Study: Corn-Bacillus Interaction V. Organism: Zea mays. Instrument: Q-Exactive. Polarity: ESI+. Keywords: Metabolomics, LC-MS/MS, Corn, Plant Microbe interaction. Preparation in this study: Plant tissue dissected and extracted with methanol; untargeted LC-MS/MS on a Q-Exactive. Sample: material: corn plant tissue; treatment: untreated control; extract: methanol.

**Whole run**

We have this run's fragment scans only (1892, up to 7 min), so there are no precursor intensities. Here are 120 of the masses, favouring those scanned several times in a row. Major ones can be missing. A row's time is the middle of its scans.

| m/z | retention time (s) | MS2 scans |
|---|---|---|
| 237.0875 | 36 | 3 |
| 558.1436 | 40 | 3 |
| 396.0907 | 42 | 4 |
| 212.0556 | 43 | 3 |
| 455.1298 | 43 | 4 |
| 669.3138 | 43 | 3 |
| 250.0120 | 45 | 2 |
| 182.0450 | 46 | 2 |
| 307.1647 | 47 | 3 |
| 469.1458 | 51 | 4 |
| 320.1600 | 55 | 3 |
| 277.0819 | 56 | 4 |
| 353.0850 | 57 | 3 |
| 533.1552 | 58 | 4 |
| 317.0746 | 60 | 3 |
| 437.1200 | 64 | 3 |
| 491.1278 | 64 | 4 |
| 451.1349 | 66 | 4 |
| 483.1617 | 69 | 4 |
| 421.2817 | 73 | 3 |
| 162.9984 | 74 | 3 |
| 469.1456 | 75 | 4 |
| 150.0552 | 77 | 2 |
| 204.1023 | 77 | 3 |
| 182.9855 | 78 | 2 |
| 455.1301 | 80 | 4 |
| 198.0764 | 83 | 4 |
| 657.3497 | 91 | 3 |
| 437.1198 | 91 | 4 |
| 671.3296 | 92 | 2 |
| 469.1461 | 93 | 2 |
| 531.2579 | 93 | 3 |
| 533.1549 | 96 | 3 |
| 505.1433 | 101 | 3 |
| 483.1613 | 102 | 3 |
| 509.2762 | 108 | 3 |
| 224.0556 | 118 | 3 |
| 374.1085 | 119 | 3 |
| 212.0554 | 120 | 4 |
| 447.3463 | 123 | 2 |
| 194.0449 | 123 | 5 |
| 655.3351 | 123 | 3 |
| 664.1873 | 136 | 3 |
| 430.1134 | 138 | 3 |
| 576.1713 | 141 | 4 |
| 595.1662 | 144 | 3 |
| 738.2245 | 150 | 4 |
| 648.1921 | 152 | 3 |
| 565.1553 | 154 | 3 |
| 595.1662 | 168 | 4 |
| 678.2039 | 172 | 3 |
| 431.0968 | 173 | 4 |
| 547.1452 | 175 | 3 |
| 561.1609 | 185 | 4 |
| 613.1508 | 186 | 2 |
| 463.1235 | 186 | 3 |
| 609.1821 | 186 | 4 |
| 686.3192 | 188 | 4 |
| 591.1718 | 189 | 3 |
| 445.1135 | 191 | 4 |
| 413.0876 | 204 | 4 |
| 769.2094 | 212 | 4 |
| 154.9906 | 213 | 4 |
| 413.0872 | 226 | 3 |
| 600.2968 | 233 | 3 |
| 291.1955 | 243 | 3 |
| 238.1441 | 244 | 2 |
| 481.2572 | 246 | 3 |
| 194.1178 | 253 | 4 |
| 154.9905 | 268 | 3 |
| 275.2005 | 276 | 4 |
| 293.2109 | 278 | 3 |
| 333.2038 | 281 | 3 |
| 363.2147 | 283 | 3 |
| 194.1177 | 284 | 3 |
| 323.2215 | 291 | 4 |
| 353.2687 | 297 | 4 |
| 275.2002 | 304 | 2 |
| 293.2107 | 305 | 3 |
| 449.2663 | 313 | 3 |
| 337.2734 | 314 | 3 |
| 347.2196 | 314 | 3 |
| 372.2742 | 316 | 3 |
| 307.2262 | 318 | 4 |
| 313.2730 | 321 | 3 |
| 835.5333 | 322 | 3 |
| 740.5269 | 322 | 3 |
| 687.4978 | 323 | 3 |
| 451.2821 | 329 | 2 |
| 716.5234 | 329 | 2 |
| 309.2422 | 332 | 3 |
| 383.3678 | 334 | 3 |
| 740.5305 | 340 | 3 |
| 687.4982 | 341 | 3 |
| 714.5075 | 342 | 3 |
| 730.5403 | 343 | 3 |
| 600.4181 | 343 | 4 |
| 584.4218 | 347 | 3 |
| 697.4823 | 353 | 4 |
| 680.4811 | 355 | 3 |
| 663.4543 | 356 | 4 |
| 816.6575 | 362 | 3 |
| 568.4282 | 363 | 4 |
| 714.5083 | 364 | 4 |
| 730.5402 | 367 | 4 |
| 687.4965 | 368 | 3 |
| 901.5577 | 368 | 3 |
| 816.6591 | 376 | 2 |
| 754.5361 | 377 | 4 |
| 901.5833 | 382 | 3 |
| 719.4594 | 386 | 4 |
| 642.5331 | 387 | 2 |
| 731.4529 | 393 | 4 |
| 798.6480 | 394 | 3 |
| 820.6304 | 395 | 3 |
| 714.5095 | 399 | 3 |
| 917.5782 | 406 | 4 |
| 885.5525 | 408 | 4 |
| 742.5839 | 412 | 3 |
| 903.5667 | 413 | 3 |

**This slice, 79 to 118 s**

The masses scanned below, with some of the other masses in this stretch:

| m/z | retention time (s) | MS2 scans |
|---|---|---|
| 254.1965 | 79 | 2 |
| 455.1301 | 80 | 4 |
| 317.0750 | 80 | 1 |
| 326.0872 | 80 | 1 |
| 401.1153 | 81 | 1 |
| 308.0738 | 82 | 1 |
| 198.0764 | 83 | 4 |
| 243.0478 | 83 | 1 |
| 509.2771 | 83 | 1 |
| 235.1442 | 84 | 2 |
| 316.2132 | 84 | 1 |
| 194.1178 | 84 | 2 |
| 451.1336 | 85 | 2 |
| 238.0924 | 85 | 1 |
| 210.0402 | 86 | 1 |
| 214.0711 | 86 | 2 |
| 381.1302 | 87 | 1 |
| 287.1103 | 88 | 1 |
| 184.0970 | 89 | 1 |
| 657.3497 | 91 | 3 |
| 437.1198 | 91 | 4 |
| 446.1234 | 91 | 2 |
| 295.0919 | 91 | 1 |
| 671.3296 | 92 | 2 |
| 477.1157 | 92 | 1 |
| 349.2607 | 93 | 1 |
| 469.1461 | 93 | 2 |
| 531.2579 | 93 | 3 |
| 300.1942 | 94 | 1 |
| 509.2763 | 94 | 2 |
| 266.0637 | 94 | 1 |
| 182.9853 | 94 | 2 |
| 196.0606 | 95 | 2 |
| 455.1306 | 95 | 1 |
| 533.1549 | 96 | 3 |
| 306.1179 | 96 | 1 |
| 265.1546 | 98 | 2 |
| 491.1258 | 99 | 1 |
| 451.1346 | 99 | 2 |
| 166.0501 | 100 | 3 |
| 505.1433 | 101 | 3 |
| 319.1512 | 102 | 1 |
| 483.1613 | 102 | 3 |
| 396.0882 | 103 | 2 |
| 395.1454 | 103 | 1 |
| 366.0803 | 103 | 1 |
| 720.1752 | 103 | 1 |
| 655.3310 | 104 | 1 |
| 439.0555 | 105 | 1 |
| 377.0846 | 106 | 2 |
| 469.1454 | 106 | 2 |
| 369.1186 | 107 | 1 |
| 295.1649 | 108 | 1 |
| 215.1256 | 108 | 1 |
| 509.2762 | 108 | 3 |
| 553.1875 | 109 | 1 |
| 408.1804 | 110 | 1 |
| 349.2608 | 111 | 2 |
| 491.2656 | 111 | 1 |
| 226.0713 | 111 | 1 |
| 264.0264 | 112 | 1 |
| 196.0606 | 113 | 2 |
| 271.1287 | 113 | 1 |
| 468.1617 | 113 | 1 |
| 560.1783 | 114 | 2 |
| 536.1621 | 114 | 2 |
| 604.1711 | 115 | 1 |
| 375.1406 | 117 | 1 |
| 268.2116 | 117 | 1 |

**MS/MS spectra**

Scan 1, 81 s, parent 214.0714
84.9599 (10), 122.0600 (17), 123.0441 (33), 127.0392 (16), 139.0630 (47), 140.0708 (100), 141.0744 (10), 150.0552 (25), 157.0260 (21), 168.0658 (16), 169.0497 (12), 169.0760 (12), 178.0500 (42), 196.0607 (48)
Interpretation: Likely formula C9H11NO5 ([M+H]+, ion C9H12NO5+). Estimated probability 0.96.
Fragment ions: m/z 196.0607 C9H10NO4+ (loss of H2O) | m/z 178.0500 C9H8NO3+ (loss of 2 H2O) | m/z 169.0497 C8H9O4+ (loss of CH3NO) | m/z 168.0658 C8H10NO3+ (loss of CH2O2) | m/z 150.0552 C8H8NO2+ (loss of CH2O2 + H2O) | m/z 140.0708 C7H10NO2+ (loss of C2H2O3) | m/z 139.0630 C7H9NO2+• | m/z 127.0392 C6H7O3+ (loss of C3H5NO2) | m/z 123.0441 C7H7O2+ (loss of C2H5NO3) | m/z 122.0600 C7H8NO+ (loss of C2H4O4)

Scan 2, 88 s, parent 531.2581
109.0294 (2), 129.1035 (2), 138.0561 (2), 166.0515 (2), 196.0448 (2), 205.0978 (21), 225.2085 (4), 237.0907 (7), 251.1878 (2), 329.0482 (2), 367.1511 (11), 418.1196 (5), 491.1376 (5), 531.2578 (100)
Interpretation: Likely formula C28H36N4O5 ([M+Na]+, ion C28H36N4NaO5+). This ion alone may not settle the call. Estimated probability 0.92.
Fragment ions: m/z 531.2578 C28H36N4NaO5+ (precursor) | m/z 367.1511 C20H24NaO5+ | m/z 237.0907 C16H13O2+ | m/z 205.0978 C11H13N2O2+ | m/z 109.0294 C6H5O2+

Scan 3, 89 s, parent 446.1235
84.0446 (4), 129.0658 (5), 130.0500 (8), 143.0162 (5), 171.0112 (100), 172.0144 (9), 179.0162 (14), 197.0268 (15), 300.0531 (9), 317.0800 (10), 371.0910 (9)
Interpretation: Likely formula C17H23N3O9S ([M+H]+, ion C17H24N3O9S+). Estimated probability 1.00. Class: Carboxylic acids and derivatives.
Fragment ions: m/z 371.0910 C15H19N2O7S+ (loss of C2H5NO2) | m/z 317.0800 C12H17N2O6S+ | m/z 300.0531 C12H14NO6S+ | m/z 197.0268 C9H9O3S+ | m/z 179.0162 C9H7O2S+ | m/z 171.0112 C7H7O3S+ | m/z 143.0162 C6H7O2S+ | m/z 130.0500 C5H8NO3+ | m/z 129.0658 C5H9N2O2+ | m/z 84.0446 C4H6NO+
Chance of each structure for C17H23N3O9S [M+H]+: COc1cc(O)cc(SCC(NC(=O)CCC(N)C(=O)O)C(=O)NCC(=O)O)c1O 7% | Cc1c(O)cc(O)c(O)c1SCC(NC(=O)CCC(N)C(=O)O)C(=O)NCC(=O)O (in silico) 4% | Cc1cc(O)c(O)c(O)c1SCC(NC(=O)CCC(N)C(=O)O)C(=O)NCC(=O)O (in silico) 4% | Cc1c(SCC(NC(=O)CCC(N)C(=O)O)C(=O)NCC(=O)O)cc(O)c(O)c1O (in silico) 3% | other 82%

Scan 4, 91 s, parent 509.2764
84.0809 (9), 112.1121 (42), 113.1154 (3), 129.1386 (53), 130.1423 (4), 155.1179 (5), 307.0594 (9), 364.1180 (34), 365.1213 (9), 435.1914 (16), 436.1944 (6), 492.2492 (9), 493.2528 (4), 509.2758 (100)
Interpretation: Comes out with scan 2, and together they fit one molecule, C28H36N4O5, as [M+Na]+ there and [M+H]+ here. So this ion is probably C28H37N4O5+.
Fragment ions: m/z 509.2758 C28H37N4O5+ (precursor) | m/z 492.2492 C28H34N3O5+ (loss of NH3) | m/z 435.1914 C25H27N2O5+ (loss of C3H10N2) | m/z 364.1180 C21H18NO5+ | m/z 307.0594 C18H11O5+ | m/z 155.1179 C8H15N2O+ | m/z 129.1386 C7H17N2+ | m/z 112.1121 C7H14N+ | m/z 84.0809 C5H10N+

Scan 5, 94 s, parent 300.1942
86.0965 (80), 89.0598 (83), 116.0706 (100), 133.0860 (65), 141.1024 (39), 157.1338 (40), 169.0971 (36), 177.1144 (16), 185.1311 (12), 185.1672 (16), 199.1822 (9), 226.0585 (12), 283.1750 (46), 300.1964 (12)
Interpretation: Likely formula C14H25N3O4 ([M+H]+, ion C14H26N3O4+). Estimated probability 0.76.
Fragment ions: m/z 169.0971 C8H13N2O2+ | m/z 157.1338 C8H17N2O+ | m/z 141.1024 C7H13N2O+ | m/z 116.0706 C5H10NO2+ | m/z 86.0965 C5H12N+
Chance of each structure for C14H25N3O4 [M+H]+: Leu-Ala-Pro, CC(C)CC(N)C(=O)NC(C)C(=O)N1CCCC1C(=O)O 8% | Ala-Ile-Pro, CCC(C)C(NC(=O)C(C)N)C(=O)N1CCCC1C(=O)O 5% | Ile-Ala-Pro, CCC(C)C(N)C(=O)NC(C)C(=O)N1CCCC1C(=O)O 4% | other 83%

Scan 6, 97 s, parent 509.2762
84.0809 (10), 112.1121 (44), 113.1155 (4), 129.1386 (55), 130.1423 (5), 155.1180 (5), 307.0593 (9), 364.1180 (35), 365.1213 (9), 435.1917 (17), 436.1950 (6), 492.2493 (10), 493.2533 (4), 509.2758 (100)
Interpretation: Appears at about the same time as scan 2, and together they fit one molecule, C28H36N4O5, as [M+Na]+ there and [M+H]+ here. So this ion is probably C28H37N4O5+.
Fragment ions: m/z 509.2758 C28H37N4O5+ (precursor) | m/z 492.2493 C28H34N3O5+ (loss of NH3) | m/z 435.1917 C25H27N2O5+ (loss of C3H10N2) | m/z 364.1180 C21H18NO5+ | m/z 307.0593 C18H11O5+ | m/z 155.1180 C8H15N2O+ | m/z 129.1386 C7H17N2+ | m/z 112.1121 C7H14N+ | m/z 84.0809 C5H10N+

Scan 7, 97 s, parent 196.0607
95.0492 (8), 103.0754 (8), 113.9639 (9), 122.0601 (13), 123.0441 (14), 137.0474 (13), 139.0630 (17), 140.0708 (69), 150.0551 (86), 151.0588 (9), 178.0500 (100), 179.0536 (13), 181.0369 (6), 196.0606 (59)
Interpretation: Ion formula C9H10NO4+; adduct and structure open. Estimated probability 1.00.
Fragment ions: m/z 196.0606 C9H10NO4+ (precursor) | m/z 178.0500 C9H8NO3+ (loss of H2O) | m/z 150.0551 C8H8NO2+ (loss of CH2O2) | m/z 140.0708 C7H10NO2+ (loss of C2O2) | m/z 139.0630 C7H9NO2+• | m/z 137.0474 C7H7NO2+• | m/z 123.0441 C7H7O2+ (loss of C2H3NO2) | m/z 122.0601 C7H8NO+ (loss of C2H2O3) | m/z 95.0492 C6H7O+

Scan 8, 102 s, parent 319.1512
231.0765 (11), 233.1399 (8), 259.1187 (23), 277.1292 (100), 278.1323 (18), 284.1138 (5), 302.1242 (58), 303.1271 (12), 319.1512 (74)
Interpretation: Tentative composition C14H19N6O3+. Estimated probability 0.77.
Fragment ions: m/z 319.1512 C14H19N6O3+ (precursor) | m/z 302.1242 C14H16N5O3+ (loss of NH3) | m/z 284.1138 C14H14N5O2+ (loss of H2O + NH3) | m/z 277.1292 C13H17N4O3+ (loss of CH2N2) | m/z 259.1187 C13H15N4O2+ (loss of CH4N2O) | m/z 233.1399 C12H17N4O+ (loss of C2H2N2O2) | m/z 231.0765 C12H11N2O3+ (loss of C2H8N4)

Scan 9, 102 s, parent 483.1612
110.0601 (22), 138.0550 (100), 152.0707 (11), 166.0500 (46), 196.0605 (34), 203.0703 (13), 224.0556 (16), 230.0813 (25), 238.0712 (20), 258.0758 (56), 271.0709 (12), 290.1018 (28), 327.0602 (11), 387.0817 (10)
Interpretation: Tentative composition C21H27N2O11+. Estimated probability 0.62.
Fragment ions: m/z 387.0817 C18H15N2O8+ | m/z 327.0602 C13H13NO9+• | m/z 290.1018 C15H16NO5+ | m/z 271.0709 C14H11N2O4+ | m/z 258.0758 C14H12NO4+ | m/z 238.0712 C11H12NO5+ | m/z 230.0813 C13H12NO3+ | m/z 224.0556 C10H10NO5+ | m/z 203.0703 C12H11O3+ | m/z 196.0605 C9H10NO4+ | m/z 166.0500 C8H8NO3+ | m/z 152.0707 C8H10NO2+ | m/z 138.0550 C7H8NO2+ | m/z 110.0601 C6H8NO+

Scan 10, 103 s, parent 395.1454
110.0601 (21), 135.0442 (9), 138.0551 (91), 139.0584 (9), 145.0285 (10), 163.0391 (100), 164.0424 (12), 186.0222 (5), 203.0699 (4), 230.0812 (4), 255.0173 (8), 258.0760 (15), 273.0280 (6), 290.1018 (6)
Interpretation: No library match. No formula scored well. By mass alone: 138.0551 C7H8NO2+, 110.0601 C6H8NO+.

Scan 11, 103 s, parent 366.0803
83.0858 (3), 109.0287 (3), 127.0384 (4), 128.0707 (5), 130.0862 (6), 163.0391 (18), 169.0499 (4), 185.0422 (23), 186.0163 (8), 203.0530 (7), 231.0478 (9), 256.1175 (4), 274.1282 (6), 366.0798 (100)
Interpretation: Likely formula C14H17NO9 ([M+Na]+, ion C14H17NNaO9+). A better scan would help confirm this. Estimated probability 0.84.
Fragment ions: m/z 366.0798 C14H17NNaO9+ (precursor) | m/z 231.0478 C7H12NaO7+ | m/z 203.0530 C6H12NaO6+ | m/z 186.0163 C8H5NNaO3+ | m/z 185.0422 C6H10NaO5+ | m/z 169.0499 C8H9O4+ | m/z 163.0391 C9H7O3+ | m/z 130.0862 C6H12NO2+ | m/z 128.0707 C6H10NO2+ | m/z 127.0384 C6H7O3+ | m/z 109.0287 C6H5O2+ | m/z 83.0858 C6H11+

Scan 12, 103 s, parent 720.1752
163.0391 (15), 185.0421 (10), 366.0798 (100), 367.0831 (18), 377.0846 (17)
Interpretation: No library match. Formula candidates: C30H35NNaO18+ 0.44.

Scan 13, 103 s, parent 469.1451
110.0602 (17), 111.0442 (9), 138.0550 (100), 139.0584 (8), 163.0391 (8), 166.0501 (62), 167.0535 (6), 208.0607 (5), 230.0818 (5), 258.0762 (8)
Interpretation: Reads as metal adduct ion. Estimated probability 0.52.

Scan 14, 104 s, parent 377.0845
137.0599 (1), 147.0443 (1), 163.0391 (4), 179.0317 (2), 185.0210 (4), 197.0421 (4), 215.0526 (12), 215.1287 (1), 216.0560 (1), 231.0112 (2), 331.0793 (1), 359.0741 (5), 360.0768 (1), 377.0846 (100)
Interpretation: C16H18O9, seen as [M+Na]+. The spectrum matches Chlorogenic Acid, O=C(C=Cc1ccc(O)c(O)c1)OC1CC(O)(C(=O)O)CC(O)C1O (MSI level 2). Could also be Cryptochlorogenic acid (O=C(C=Cc1ccc(O)c(O)c1)OC1C(O)CC(O)(C(=O)O)CC1O). Compound class: Organic oxygen compounds > Organooxygen compounds.
Fragment ions: m/z 377.0846 C16H18NaO9+ (precursor) | m/z 359.0741 C16H16NaO8+ (loss of H2O) | m/z 331.0793 C15H16NaO7+ (loss of CH2O2) | m/z 215.0526 C7H12NaO6+ | m/z 197.0421 C7H10NaO5+ | m/z 185.0210 C9H6NaO3+ | m/z 179.0317 C7H8NaO4+ | m/z 163.0391 C9H7O3+

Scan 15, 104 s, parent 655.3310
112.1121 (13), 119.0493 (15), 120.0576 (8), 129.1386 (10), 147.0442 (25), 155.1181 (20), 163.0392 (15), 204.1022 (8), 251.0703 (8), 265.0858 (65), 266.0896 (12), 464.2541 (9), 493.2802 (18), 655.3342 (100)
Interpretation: Likely formula C34H46N4O9 ([M+H]+, ion C34H47N4O9+). Estimated probability 0.77.
Fragment ions: m/z 655.3342 C34H47N4O9+ (precursor) | m/z 464.2541 C27H34N3O4+ | m/z 265.0858 C17H13O3+ | m/z 251.0703 C16H11O3+ | m/z 204.1022 C12H14NO2+ | m/z 163.0392 C9H7O3+ | m/z 155.1181 C8H15N2O+ | m/z 147.0442 C9H7O2+ | m/z 129.1386 C7H17N2+ | m/z 120.0576 C8H8O+• | m/z 119.0493 C8H7O+ | m/z 112.1121 C7H14N+

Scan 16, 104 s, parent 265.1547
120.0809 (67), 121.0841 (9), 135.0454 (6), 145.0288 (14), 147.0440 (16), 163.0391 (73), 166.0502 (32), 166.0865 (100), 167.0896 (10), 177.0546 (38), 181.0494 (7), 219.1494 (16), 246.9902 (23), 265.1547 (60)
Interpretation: Likely formula C14H20N2O3 ([M+H]+, ion C14H21N2O3+). Estimated probability 0.83. Class: Carboxylic acids and derivatives.
Fragment ions: m/z 265.1547 C14H21N2O3+ (precursor) | m/z 219.1494 C13H19N2O+ (loss of CH2O2) | m/z 177.0546 C10H9O3+ (loss of C4H12N2) | m/z 166.0865 C9H12NO2+ (loss of C5H9NO) | m/z 166.0502 C8H8NO3+ (loss of C6H13N) | m/z 163.0391 C9H7O3+ | m/z 147.0440 C9H7O2+ | m/z 145.0288 C9H5O2+ | m/z 120.0809 C8H10N+
Chance of each structure for C14H20N2O3 [M+H]+: 2-(5-aminopentanoylamino)-3-phenylpropanoic acid, NCCCCC(=O)NC(Cc1ccccc1)C(=O)O 21% | other 79%

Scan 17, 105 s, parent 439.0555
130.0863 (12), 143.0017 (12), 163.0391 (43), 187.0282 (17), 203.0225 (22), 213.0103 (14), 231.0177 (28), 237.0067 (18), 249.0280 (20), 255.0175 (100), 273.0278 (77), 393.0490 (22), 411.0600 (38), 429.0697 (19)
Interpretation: Reads as metal adduct ion. Estimated probability 0.85.

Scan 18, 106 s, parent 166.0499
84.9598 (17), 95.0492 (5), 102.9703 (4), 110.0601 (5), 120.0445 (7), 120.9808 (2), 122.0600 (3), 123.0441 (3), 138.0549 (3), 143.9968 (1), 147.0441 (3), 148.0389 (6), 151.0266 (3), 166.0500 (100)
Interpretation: Tentative composition C8H8NO3+. Possibly formed in the source. Estimated probability 0.81.
Fragment ions: m/z 166.0500 C8H8NO3+ (precursor) | m/z 151.0266 C7H5NO3+• | m/z 148.0389 C8H6NO2+ (loss of H2O) | m/z 138.0549 C7H8NO2+ (loss of CO) | m/z 123.0441 C7H7O2+ (loss of HNCO) | m/z 122.0600 C7H8NO+ (loss of CO2) | m/z 120.0445 C7H6NO+ (loss of CH2O2) | m/z 110.0601 C6H8NO+ (loss of C2O2) | m/z 95.0492 C6H7O+ (loss of C2HNO2)

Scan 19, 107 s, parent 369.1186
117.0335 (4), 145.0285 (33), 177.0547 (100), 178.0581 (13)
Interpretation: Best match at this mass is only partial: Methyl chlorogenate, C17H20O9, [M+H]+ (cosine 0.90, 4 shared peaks). Formula candidates: C18H17N4O5+ 0.12.

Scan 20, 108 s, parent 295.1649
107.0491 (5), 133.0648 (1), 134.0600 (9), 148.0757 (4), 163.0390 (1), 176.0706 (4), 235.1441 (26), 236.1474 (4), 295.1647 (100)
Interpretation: [M+H]+ of C15H22N2O4; a weak lead is H-Tyr-Leu-OH, CC(C)CC(NC(=O)C(N)Cc1ccc(O)cc1)C(=O)O or something close to it. A better scan would help confirm this. Estimated probability 0.60.
Fragment ions: m/z 295.1647 C15H23N2O4+ (precursor) | m/z 235.1441 C13H19N2O2+ (loss of C2H4O2) | m/z 176.0706 C10H10NO2+ | m/z 163.0390 C9H7O3+ | m/z 148.0757 C9H10NO+ | m/z 134.0600 C8H8NO+ | m/z 133.0648 C9H9O+ | m/z 107.0491 C7H7O+
Chance of each structure for C15H22N2O4 [M+H]+: H-Tyr-Leu-OH, CC(C)CC(NC(=O)C(N)Cc1ccc(O)cc1)C(=O)O 5% | H-Tyr-Ile-OH, CCC(C)C(NC(=O)C(N)Cc1ccc(O)cc1)C(=O)O 5% | CCCCC(NC(=O)C(N)Cc1ccc(O)cc1)C(=O)O 3% | other 87%

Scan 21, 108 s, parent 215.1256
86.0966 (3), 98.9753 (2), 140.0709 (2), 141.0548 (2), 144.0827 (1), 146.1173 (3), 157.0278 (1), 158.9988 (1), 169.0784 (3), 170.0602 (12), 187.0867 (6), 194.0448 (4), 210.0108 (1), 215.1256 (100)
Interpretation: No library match. No formula scored well. By mass alone: 141.0548 C7H9O3+, 140.0709 C7H10NO2+, 86.0966 C5H12N+. Possible markers: 86.0966 (leucine or isoleucine immonium).

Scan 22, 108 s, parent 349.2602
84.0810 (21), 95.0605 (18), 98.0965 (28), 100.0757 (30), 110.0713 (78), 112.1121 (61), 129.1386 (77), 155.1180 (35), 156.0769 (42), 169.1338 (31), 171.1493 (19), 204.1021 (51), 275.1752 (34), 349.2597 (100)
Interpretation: Tentative composition C19H33N4O2+. Possibly formed in the source. Estimated probability 0.59.
Fragment ions: m/z 349.2597 C19H33N4O2+ (precursor) | m/z 275.1752 C16H23N2O2+ (loss of C3H10N2) | m/z 204.1021 C12H14NO2+ | m/z 171.1493 C9H19N2O+ | m/z 169.1338 C9H17N2O+ | m/z 156.0769 C6H10N3O2+ | m/z 155.1180 C8H15N2O+ | m/z 129.1386 C7H17N2+ | m/z 112.1121 C7H14N+ | m/z 110.0713 C5H8N3+ | m/z 100.0757 C5H10NO+ | m/z 98.0965 C6H12N+ | m/z 95.0605 C5H7N2+ | m/z 84.0810 C5H10N+

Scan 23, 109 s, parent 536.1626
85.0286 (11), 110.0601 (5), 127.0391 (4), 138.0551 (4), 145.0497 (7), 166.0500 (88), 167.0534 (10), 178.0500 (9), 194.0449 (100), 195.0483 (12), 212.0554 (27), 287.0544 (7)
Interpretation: Ion formula C21H30NO15+; adduct and structure open. Estimated probability 1.00. Class: Benzoxazines.
Fragment ions: m/z 287.0544 C15H11O6+ | m/z 212.0554 C9H10NO5+ | m/z 194.0449 C9H8NO4+ | m/z 178.0500 C9H8NO3+ | m/z 166.0500 C8H8NO3+ | m/z 145.0497 C6H9O4+ | m/z 138.0551 C7H8NO2+ | m/z 127.0391 C6H7O3+ | m/z 110.0601 C6H8NO+ | m/z 85.0286 C4H5O2+

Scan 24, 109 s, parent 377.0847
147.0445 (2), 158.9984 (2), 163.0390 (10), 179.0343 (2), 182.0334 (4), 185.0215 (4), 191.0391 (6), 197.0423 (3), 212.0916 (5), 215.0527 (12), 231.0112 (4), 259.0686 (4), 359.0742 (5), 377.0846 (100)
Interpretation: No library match. No formula scored well. Losses from the precursor: H2O to 359.0742.

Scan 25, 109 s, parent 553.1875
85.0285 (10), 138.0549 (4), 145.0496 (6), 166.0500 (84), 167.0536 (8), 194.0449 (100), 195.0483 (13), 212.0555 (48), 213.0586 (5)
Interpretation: [M+NH4]+ of C21H29NO15; a weak lead is DIBOA dihexose, COc1ccc2c(c1)OC(OC1OC(CO)C(O)C(OC3OC(CO)C(O)C(O)C3O)C1O)C(=O)N2O or something close to it. Estimated probability 0.53. Class: Benzoxazines.
Fragment ions: m/z 212.0555 C9H10NO5+ | m/z 194.0449 C9H8NO4+ | m/z 166.0500 C8H8NO3+ | m/z 145.0496 C6H9O4+ | m/z 138.0549 C7H8NO2+ | m/z 85.0285 C4H5O2+
Chance of each structure for C21H29NO15 [M+NH4]+: DIBOA dihexose, COc1ccc2c(c1)OC(OC1OC(CO)C(O)C(OC3OC(CO)C(O)C(O)C3O)C1O)C(=O)N2O 26% | COc1ccc2c(c1)OC(OC1OC(CO)C(O)C(O)C1O)C(=O)N2OC1OC(CO)C(O)C(O)C1O 13% | COc1ccc2c(c1)OC(OC1OC(COC3OC(CO)C(O)C(O)C3O)C(O)C(O)C1O)C(=O)N2O (in silico) 5% | COc1ccc2c(c1)OC(OC1OC(CO)C(OC3OC(CO)C(O)C(O)C3O)C(O)C1O)C(=O)N2O (in silico) 3% | DIMBOA + O-Hex-Hex, COc1ccc2c(c1)OC(OC1OC(CO)C(O)C(O)C1OC1OC(CO)C(O)C(O)C1O)C(=O)N2O (in silico) 3% | other 50%

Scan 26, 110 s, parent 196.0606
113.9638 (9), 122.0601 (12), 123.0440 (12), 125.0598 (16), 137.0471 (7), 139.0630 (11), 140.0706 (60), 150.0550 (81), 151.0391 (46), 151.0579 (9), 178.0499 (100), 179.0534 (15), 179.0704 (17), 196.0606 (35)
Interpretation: Ion formula C9H10NO4+; adduct and structure open. Estimated probability 1.00.
Fragment ions: m/z 196.0606 C9H10NO4+ (precursor) | m/z 178.0499 C9H8NO3+ (loss of H2O) | m/z 151.0391 C8H7O3+ (loss of CH3NO) | m/z 150.0550 C8H8NO2+ (loss of CH2O2) | m/z 140.0706 C7H10NO2+ (loss of C2O2) | m/z 139.0630 C7H9NO2+• | m/z 125.0598 C7H9O2+ (loss of C2HNO2) | m/z 123.0440 C7H7O2+ (loss of C2H3NO2) | m/z 122.0601 C7H8NO+ (loss of C2H2O3)

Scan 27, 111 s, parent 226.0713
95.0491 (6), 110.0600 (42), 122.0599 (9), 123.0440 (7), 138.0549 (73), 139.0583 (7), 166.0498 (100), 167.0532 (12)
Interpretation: C10H11NO5, seen as [M+H]+. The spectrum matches HDMBOA, COc1ccc2c(c1)OC(O)C(=O)N2OC (MSI level 2). Compound class: Organoheterocyclic compounds > Benzoxazines.
Fragment ions: m/z 166.0498 C8H8NO3+ (loss of C2H4O2) | m/z 138.0549 C7H8NO2+ (loss of C3H4O3) | m/z 122.0599 C7H8NO+ | m/z 110.0600 C6H8NO+

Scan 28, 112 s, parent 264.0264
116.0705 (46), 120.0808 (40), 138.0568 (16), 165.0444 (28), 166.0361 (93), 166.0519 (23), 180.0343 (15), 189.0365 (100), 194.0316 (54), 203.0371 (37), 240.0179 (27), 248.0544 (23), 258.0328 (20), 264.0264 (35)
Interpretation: Comes out with scan 27, and the two masses fit one molecule, C10H11NO5, as [M+H]+ there and [M+K]+ here. The ion is then C10H11KNO5+.

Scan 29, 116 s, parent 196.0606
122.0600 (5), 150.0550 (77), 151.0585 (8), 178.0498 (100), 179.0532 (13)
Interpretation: Ion formula C9H10NO4+; adduct and structure open. Estimated probability 1.00.
Fragment ions: m/z 178.0498 C9H8NO3+ (loss of H2O) | m/z 150.0550 C8H8NO2+ (loss of CH2O2) | m/z 122.0600 C7H8NO+ (loss of C2H2O3)

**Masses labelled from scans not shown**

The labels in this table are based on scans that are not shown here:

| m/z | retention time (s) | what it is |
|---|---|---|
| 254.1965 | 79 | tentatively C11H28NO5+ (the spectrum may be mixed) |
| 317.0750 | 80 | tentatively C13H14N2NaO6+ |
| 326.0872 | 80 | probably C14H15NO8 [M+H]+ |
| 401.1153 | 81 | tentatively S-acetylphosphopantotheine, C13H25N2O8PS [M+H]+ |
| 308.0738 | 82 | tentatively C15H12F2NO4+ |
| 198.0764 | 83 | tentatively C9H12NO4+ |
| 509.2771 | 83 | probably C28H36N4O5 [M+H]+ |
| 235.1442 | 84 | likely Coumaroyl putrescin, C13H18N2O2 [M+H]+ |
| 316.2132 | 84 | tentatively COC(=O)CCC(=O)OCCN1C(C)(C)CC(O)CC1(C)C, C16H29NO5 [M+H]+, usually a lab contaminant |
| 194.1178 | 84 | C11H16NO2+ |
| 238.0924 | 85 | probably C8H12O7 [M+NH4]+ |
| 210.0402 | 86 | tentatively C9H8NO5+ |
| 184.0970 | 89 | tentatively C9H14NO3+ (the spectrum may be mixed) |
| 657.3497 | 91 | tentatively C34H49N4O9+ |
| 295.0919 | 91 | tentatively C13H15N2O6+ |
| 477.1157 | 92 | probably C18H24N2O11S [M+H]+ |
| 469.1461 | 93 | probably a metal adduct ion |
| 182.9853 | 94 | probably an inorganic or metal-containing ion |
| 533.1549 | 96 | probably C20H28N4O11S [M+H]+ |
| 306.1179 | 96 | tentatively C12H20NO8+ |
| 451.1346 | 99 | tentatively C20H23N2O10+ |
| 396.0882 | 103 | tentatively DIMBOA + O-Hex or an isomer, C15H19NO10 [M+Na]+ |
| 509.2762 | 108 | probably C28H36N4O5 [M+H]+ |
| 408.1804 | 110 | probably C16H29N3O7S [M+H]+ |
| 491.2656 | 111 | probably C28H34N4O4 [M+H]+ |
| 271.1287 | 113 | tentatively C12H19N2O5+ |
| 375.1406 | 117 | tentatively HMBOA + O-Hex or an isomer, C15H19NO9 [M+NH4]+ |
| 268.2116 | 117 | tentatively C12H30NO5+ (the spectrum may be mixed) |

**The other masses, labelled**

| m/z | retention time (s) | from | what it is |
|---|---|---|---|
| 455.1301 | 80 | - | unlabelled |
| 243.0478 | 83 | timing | probably [M+Na]+ of the molecule that gives 238.0924 (C8H12O7) |
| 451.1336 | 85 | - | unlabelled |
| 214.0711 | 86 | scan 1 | probably C9H11NO5 [M+H]+ |
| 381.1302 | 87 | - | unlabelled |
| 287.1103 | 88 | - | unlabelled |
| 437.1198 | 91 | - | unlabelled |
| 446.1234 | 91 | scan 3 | probably C17H23N3O9S [M+H]+ |
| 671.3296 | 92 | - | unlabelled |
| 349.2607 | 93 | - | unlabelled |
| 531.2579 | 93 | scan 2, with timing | probably [M+Na]+ of the molecule that gives 509.2763 (C28H36N4O5) |
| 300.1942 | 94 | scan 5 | probably C14H25N3O4 [M+H]+ |
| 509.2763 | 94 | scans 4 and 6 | probably C28H36N4O5 [M+H]+ |
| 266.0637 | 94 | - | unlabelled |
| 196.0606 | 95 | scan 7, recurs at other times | C9H10NO4+ (perhaps background, or a peak's tail) |
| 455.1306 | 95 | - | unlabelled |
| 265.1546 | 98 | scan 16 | probably C14H20N2O3 [M+H]+ |
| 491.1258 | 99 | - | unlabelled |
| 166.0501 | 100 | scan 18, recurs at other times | tentatively C8H8NO3+ (perhaps background, or a peak's tail) |
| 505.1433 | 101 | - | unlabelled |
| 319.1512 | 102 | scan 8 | tentatively C14H19N6O3+ |
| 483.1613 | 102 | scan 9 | tentatively C21H27N2O11+ |
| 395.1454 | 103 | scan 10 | unlabelled |
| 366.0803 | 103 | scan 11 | probably C14H17NO9 [M+Na]+ |
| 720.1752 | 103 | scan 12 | unlabelled |
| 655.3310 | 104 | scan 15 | probably C34H46N4O9 [M+H]+ |
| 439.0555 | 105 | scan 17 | probably a metal adduct ion |
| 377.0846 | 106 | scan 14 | putatively Chlorogenic Acid or an isomer, C16H18O9 [M+Na]+ |
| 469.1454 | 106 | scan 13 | probably a metal adduct ion |
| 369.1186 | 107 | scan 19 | unlabelled |
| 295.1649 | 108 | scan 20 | tentatively H-Tyr-Leu-OH or an isomer, C15H22N2O4 [M+H]+ |
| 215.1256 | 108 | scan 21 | unlabelled |
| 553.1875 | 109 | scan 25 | tentatively DIBOA dihexose or an isomer, C21H29NO15 [M+NH4]+ |
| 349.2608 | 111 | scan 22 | tentatively C19H33N4O2+ |
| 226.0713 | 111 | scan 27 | putatively HDMBOA, C10H11NO5 [M+H]+ |
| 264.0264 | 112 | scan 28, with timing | probably [M+K]+ of the molecule that gives 226.0713 (putatively HDMBOA) |
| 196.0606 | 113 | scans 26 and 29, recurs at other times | C9H10NO4+ (perhaps background, or a peak's tail) |
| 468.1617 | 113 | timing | probably [2M+NH4]+ of the molecule that gives 226.0713 (putatively HDMBOA) |
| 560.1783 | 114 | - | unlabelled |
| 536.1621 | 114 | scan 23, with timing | probably [M+H]+ of the molecule that gives 553.1875 (tentatively DIBOA dihexose or an isomer) |
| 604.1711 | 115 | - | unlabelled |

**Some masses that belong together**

- At 85 s, 2 masses probably come from one molecule, C8H12O7: 238.0924 [M+NH4]+ and 243.0478 [M+Na]+.
- At 94 s, 2 masses probably come from one molecule, C28H36N4O5: 509.2763 [M+H]+ and 531.2579 [M+Na]+.
- At 109 s, 2 masses probably come from one molecule, tentatively DIBOA dihexose or an isomer (C21H29NO15): 553.1875 [M+NH4]+ and 536.1621 [M+H]+.
- At 111 s, 3 masses probably come from one molecule, putatively HDMBOA (C10H11NO5): 226.0713 [M+H]+, 264.0264 [M+K]+ and 468.1617 [2M+NH4]+.